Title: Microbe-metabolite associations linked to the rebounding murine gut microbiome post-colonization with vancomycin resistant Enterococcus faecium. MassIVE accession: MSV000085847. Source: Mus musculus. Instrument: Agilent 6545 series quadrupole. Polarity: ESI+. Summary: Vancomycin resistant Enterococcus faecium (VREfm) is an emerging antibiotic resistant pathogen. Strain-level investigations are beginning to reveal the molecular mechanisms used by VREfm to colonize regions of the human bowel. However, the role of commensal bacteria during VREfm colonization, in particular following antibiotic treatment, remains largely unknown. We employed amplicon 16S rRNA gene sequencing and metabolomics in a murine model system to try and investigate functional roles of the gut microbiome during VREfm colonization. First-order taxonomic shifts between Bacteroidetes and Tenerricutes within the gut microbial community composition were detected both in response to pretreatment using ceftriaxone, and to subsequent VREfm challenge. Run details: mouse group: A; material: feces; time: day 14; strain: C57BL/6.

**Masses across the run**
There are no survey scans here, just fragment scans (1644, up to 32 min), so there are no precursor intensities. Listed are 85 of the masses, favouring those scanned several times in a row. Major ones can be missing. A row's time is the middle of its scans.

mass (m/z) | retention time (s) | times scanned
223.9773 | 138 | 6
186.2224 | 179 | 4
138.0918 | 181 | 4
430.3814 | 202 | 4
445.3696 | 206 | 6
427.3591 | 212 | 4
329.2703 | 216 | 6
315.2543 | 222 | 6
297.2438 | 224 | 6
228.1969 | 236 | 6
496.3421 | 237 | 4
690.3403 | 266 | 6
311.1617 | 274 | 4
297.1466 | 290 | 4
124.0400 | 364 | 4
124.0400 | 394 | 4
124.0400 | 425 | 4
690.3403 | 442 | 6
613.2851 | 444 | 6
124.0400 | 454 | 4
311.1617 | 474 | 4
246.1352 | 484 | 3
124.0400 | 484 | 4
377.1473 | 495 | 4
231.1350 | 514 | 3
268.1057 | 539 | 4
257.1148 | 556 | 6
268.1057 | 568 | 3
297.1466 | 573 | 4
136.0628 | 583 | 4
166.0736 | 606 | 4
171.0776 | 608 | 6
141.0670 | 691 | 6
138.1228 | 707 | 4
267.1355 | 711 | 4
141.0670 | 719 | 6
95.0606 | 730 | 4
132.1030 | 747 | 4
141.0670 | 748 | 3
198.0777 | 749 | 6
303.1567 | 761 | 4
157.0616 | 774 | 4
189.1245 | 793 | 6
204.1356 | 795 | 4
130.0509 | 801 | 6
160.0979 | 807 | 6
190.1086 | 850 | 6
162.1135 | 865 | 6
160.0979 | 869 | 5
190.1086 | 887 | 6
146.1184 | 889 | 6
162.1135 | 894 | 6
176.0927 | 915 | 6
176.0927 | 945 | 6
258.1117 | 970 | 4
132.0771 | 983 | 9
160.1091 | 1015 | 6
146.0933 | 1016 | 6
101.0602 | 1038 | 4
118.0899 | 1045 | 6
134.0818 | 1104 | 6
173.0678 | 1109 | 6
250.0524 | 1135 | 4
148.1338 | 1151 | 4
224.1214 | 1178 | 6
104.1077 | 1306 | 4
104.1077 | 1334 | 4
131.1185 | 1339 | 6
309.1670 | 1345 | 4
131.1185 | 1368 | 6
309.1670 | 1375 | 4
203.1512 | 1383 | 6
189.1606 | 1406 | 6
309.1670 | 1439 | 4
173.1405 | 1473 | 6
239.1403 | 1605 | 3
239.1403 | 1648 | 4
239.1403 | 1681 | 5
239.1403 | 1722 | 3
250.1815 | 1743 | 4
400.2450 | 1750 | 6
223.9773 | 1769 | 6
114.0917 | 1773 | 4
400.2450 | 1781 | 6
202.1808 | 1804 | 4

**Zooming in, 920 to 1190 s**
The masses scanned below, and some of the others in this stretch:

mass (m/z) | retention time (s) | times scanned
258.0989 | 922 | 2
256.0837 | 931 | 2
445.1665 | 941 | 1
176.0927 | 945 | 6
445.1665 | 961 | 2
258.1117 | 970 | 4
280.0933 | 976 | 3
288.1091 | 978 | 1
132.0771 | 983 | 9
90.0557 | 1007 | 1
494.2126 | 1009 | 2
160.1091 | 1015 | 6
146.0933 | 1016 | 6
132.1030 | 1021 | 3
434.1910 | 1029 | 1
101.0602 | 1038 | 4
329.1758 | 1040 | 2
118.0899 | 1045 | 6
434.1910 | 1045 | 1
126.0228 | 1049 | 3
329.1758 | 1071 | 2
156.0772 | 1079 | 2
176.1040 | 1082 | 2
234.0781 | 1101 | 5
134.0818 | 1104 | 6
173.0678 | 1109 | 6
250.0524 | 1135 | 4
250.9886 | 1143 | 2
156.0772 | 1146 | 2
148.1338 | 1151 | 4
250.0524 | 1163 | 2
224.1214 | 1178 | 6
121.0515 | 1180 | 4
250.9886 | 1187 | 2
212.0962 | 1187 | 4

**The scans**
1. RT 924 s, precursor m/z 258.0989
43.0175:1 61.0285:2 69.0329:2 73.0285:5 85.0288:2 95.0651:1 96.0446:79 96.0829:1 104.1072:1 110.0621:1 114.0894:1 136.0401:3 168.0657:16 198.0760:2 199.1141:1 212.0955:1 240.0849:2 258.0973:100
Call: Formula only (level 4): C11H15NO6, [M+H]+.
Annotated peaks: 258.0973 precursor; 168.0657 C8H10NO3+ (loss of C3H6O3); 96.0446 C5H6NO+ (loss of C6H10O5); 73.0285 C3H5O2+ (loss of C8H11NO4)

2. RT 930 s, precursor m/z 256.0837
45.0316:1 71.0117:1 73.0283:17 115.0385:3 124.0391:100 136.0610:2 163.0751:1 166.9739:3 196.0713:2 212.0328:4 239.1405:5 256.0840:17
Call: Composition C11H14NO6+; not identified further. Estimated probability 1.00. Likely class: Organooxygen compounds.
Ranked candidates for C11H13NO6 [M]+: ribosylnicotinic acid, O=C([O-])c1ccc[n+](C2OC(CO)C(O)C2O)c1: 0.48; not listed: 0.52
Annotated peaks: 256.0840 precursor; 124.0391 C6H6NO2+ (loss of C5H8O4); 73.0283 C3H5O2+ (loss of C8H9NO4)

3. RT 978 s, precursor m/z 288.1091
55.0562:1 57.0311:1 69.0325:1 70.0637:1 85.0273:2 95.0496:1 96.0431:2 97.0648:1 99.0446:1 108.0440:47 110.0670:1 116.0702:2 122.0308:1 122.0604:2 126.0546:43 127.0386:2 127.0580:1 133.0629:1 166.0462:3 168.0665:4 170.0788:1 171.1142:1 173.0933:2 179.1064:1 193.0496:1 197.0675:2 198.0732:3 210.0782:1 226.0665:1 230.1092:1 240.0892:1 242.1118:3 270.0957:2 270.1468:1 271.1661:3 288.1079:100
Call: C12H18NO7+; most likely C12H17NO7 as [M+H]+. No structure assigned. Estimated probability 0.93.
Annotated peaks: 288.1079 precursor; 126.0546 C6H8NO2+ (loss of C6H10O5); 122.0604 C7H8NO+ (loss of C5H10O6); 116.0702 C5H10NO2+ (loss of C7H8O5); 108.0440 C6H6NO+ (loss of C6H12O6); 85.0273 C4H5O2+

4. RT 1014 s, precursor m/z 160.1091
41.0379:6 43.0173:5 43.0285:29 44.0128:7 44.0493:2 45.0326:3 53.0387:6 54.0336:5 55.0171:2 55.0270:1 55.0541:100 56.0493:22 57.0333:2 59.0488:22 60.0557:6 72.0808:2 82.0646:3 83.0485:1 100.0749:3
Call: C6H14N3O2+; most likely C6H13N3O2 as [M+H]+. No structure assigned. Estimated probability 1.00.
Ranked candidates for C6H13N3O2 [M+H]+: delta-guanidinovaleric acid, N=C(N)NCCCCC(=O)O: 0.29; not listed: 0.71
Annotated peaks: 59.0488 C3H7O+ (loss of C3H7N3O); 56.0493 C3H6N+ (loss of C3H8N2O2); 55.0541 C4H7+ (loss of C2H7N3O2); 54.0336 C3H4N+ (loss of C3H10N2O2); 53.0387 C4H5+ (loss of C2H9N3O2); 44.0128 CH2NO+ (loss of C5H12N2O); 43.0173 C2H3O+ (loss of C4H11N3O); 41.0379 C3H5+ (loss of C3H9N3O2)

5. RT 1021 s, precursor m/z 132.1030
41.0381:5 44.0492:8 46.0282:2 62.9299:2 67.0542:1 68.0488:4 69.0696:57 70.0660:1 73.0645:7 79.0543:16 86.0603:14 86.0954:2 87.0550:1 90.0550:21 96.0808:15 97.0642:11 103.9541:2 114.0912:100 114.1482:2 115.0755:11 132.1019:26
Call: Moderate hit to Aminocaproic acid, C(CCN)CCC(=O)O; C6H13NO2 as [M+H]+. The formula is firmer than the structure. Compound class: Lipids and lipid-like molecules / Fatty Acyls.
Annotated peaks: 132.1019 precursor; 115.0755 C6H11O2+ (loss of NH3); 114.0912 C6H12NO+ (loss of H2O); 97.0642 C6H9O+ (loss of H2O + NH3); 96.0808 C6H10N+ (loss of 2 H2O); 86.0954 C5H12N+ (loss of CH2O2); 79.0543 C6H7+ (loss of 2 H2O + NH3); 73.0645 C4H9O+ (loss of C2H5NO); 69.0696 C5H9+ (loss of CH5NO2); 68.0488 C4H6N+; 67.0542 C5H7+; 46.0282 CH4NO+ (loss of C5H10O); 41.0381 C3H5+ (loss of C3H9NO2)

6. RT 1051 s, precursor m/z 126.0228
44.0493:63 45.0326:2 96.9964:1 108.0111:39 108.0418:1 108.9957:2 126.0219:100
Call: C2H7NO3S, seen as [M+H]+. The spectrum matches Taurine, NCCS(=O)(=O)O (MSI level 2). Isomers are not excluded. Class: Organic sulfonic acids and derivatives.
Annotated peaks: 126.0219 precursor; 108.9957 C2H5O3S+ (loss of NH3); 108.0111 C2H6NO2S+ (loss of H2O); 45.0326 C2H5O+ (loss of H3NO2S); 44.0493 C2H6N+ (loss of H2O3S)

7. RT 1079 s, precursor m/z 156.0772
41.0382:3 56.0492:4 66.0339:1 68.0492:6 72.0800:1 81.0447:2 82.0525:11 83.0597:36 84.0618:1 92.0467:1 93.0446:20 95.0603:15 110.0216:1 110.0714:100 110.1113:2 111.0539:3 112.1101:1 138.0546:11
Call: [M+H]+ of histidine (C6H9N3O2); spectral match. NC(Cc1c[nH]cn1)C(=O)O. Compound class: Carboxylic acids and derivatives.
Annotated peaks: 110.0714 C5H8N3+ histidine immonium; 95.0603 C5H7N2+ (loss of CH3NO2); 93.0446 C5H5N2+ (loss of CH5NO2); 83.0597 C4H7N2+ (loss of C2H3NO2); 81.0447 C4H5N2+ (loss of C2H5NO2); 68.0492 C4H6N+ (loss of C2H4N2O2); 56.0492 C3H6N+ (loss of C3H4N2O2)

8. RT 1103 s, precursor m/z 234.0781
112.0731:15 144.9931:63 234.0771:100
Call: C7H17NNaO4S+; most likely C7H17NO4S as [M+Na]+. No structure assigned. Estimated probability 0.99. Likely class: Organic sulfonic acids and derivatives.
Ranked candidates for C7H17NO4S [M+Na]+: C[N+](C)(CCO)CCCS(=O)(=O)[O-]: 0.54; not listed: 0.46
Annotated peaks: 234.0771 precursor; 144.9931 C3H6NaO3S+ (loss of C4H11NO); 112.0731 C4H11NNaO+ (loss of C3H6O3S)

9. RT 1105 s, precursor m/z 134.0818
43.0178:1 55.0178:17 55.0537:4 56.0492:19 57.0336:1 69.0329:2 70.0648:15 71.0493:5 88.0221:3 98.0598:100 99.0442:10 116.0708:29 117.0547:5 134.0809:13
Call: C5H12NO3+; most likely C5H11NO3 as [M+H]+. No structure assigned. Estimated probability 0.99. Likely class: Carboxylic acids and derivatives.
Ranked candidates for C5H11NO3 [M+H]+: 5-amino-4-hydroxypentanoic acid, NCC(O)CCC(=O)O: 0.09; 4-amino-5-hydroxypentanoic acid, NC(CO)CCC(=O)O: 0.05; not listed: 0.86
Annotated peaks: 134.0809 precursor; 117.0547 C5H9O3+ (loss of NH3); 116.0708 C5H10NO2+ (loss of H2O); 99.0442 C5H7O2+ (loss of H2O + NH3); 98.0598 C5H8NO+ (loss of 2 H2O); 71.0493 C4H7O+ (loss of CH5NO2); 70.0648 C4H8N+ (loss of CH2O2 + H2O); 56.0492 C3H6N+ (loss of C2H6O3); 55.0537 C4H7+ (loss of CH5NO3); 55.0178 C3H3O+

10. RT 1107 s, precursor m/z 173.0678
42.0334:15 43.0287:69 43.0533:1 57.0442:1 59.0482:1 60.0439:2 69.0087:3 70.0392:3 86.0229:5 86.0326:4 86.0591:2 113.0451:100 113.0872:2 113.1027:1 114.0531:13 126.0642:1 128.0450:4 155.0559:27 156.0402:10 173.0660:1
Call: C5H9N4O3+; most likely C5H8N4O3 as [M+H]+. No structure assigned. Estimated probability 0.88.
Annotated peaks: 173.0660 precursor; 156.0402 C5H6N3O3+ (loss of NH3); 155.0559 C5H7N4O2+ (loss of H2O); 128.0450 C4H6N3O2+ (loss of CH3NO); 86.0229 C3H4NO2+ (loss of C2H5N3O); 42.0334 C2H4N+ (loss of C3H5N3O3)

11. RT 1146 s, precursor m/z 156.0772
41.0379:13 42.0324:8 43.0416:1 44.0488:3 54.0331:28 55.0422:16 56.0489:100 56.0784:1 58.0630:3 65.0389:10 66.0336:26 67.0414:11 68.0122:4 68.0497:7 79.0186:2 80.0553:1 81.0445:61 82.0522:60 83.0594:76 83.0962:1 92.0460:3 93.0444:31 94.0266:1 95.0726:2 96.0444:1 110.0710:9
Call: Putatively histidine (C6H9N3O2, [M+H]+): NC(Cc1c[nH]cn1)C(=O)O. Class: Organic acids and derivatives / Carboxylic acids and derivatives.
Annotated peaks: 110.0710 C5H8N3+ histidine immonium; 93.0444 C5H5N2+ (loss of CH5NO2); 83.0594 C4H7N2+ (loss of C2H3NO2); 81.0445 C4H5N2+ (loss of C2H5NO2); 68.0497 C4H6N+ (loss of C2H4N2O2); 66.0336 C4H4N+ (loss of C2H6N2O2); 56.0489 C3H6N+ (loss of C3H4N2O2); 54.0331 C3H4N+ (loss of C3H6N2O2)

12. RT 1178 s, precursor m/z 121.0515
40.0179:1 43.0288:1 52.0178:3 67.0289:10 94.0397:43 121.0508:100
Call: [M+H]+ of C5H4N4, probably Purine, c1ncc2nc[nH]c2n1. Estimated probability 0.86.
Ranked candidates for C5H4N4 [M+H]+: Purine, c1ncc2nc[nH]c2n1: 0.86; not listed: 0.14
Annotated peaks: 121.0508 precursor; 94.0397 C4H4N3+ (loss of HCN); 67.0289 C3H3N2+ (loss of C2H2N2); 52.0178 C3H2N+ (loss of C2H3N3)

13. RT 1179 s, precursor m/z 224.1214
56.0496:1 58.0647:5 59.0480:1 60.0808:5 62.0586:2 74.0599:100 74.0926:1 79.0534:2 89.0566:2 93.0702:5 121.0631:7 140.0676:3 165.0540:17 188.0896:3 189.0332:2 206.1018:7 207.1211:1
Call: Fragments with one fitting formula: 93.0702 C7H9+.

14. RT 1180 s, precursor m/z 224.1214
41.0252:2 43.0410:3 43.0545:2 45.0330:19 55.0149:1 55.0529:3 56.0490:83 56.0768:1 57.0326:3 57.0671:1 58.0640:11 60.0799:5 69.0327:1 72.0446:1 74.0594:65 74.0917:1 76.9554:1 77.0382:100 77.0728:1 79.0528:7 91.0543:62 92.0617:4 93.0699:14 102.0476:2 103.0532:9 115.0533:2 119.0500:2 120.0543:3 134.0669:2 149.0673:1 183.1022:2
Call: Fragments with one fitting formula: 93.0699 C7H9+, 91.0543 C7H7+, 77.0382 C6H5+, 56.0490 C3H6N+. Possible markers: 91.0543 (benzyl or tropylium).

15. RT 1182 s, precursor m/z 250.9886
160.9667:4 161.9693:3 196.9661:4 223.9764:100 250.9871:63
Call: Reads as inorganic or metal-containing ion. Estimated probability 0.80.

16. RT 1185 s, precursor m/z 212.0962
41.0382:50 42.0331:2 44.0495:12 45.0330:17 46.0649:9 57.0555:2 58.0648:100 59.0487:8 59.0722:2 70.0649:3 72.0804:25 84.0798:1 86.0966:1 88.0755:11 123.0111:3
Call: [M]+ of C7H18NO4S, probably C[N+](C)(CCO)CCCS(=O)(=O)[O-]. Estimated probability 0.81. Likely class: Organic sulfonic acids and derivatives.
Ranked candidates for C7H17NO4S [M]+: C[N+](C)(CCO)CCCS(=O)(=O)[O-]: 0.81; not listed: 0.19
Annotated peaks: 88.0755 C4H10NO+ (loss of C3H8O3S); 72.0804 C4H10N+ (loss of C3H8O4S); 59.0487 C3H7O+ (loss of C4H11NO3S); 58.0648 C3H8N+ dimethyliminium; 46.0649 C2H8N+ (loss of C5H10O4S); 45.0330 C2H5O+ (loss of C5H13NO3S); 44.0495 C2H6N+ (loss of C5H12O4S); 41.0382 C3H5+

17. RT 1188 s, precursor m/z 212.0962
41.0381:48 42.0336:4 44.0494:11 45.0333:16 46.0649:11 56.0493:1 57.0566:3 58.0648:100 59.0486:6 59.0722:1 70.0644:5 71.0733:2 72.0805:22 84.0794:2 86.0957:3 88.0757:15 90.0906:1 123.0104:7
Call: [M]+ of C7H18NO4S, probably C[N+](C)(CCO)CCCS(=O)(=O)[O-]. Estimated probability 0.81. Likely class: Organic sulfonic acids and derivatives.
Ranked candidates for C7H17NO4S [M]+: C[N+](C)(CCO)CCCS(=O)(=O)[O-]: 0.81; not listed: 0.19
Annotated peaks: 123.0104 C3H7O3S+ (loss of C4H11NO); 88.0757 C4H10NO+ (loss of C3H8O3S); 72.0805 C4H10N+ (loss of C3H8O4S); 70.0644 C4H8N+; 59.0486 C3H7O+ (loss of C4H11NO3S); 58.0648 C3H8N+ dimethyliminium; 46.0649 C2H8N+ (loss of C5H10O4S); 45.0333 C2H5O+ (loss of C5H13NO3S); 44.0494 C2H6N+ (loss of C5H12O4S); 41.0381 C3H5+

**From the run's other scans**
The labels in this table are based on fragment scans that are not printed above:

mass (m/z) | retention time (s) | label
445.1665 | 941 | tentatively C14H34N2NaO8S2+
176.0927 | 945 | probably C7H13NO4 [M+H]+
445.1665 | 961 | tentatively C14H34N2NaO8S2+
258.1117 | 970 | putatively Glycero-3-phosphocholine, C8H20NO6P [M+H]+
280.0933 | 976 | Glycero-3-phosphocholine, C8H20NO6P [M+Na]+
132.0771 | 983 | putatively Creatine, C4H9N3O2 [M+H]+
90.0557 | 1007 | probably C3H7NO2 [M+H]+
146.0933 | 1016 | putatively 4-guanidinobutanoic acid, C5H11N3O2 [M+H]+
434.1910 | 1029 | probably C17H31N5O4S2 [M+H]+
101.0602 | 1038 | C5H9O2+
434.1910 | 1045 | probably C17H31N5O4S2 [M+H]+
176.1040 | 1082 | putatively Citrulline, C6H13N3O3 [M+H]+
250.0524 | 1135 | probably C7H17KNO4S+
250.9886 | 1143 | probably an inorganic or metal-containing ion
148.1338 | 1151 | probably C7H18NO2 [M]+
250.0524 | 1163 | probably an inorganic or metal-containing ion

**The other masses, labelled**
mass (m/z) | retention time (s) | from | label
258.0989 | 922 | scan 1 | probably C11H15NO6 [M+H]+
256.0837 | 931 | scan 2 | C11H14NO6+
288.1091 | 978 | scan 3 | probably C12H17NO7 [M+H]+
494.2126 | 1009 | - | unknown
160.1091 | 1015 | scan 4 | probably C6H13N3O2 [M+H]+
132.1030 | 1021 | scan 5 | tentatively Aminocaproic acid or an isomer, C6H13NO2 [M+H]+
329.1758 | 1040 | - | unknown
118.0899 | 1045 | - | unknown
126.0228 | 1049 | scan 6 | putatively Taurine, C2H7NO3S [M+H]+
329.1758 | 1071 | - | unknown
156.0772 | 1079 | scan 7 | putatively histidine, C6H9N3O2 [M+H]+
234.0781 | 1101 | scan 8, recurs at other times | probably C7H17NO4S [M+Na]+ (perhaps background, or a peak's tail)
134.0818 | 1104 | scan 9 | probably C5H11NO3 [M+H]+
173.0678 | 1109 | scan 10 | probably C5H8N4O3 [M+H]+
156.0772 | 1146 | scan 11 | putatively histidine, C6H9N3O2 [M+H]+
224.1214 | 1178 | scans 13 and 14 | unknown
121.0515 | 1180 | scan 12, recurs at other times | likely Purine, C5H4N4 [M+H]+ (perhaps background, or a peak's tail)
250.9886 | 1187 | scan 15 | probably an inorganic or metal-containing ion
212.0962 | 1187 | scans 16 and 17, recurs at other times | likely C[N+](C)(CCO)CCCS(=O)(=O)[O-], C7H18NO4S [M]+, usually a lab contaminant (perhaps background, or a peak's tail)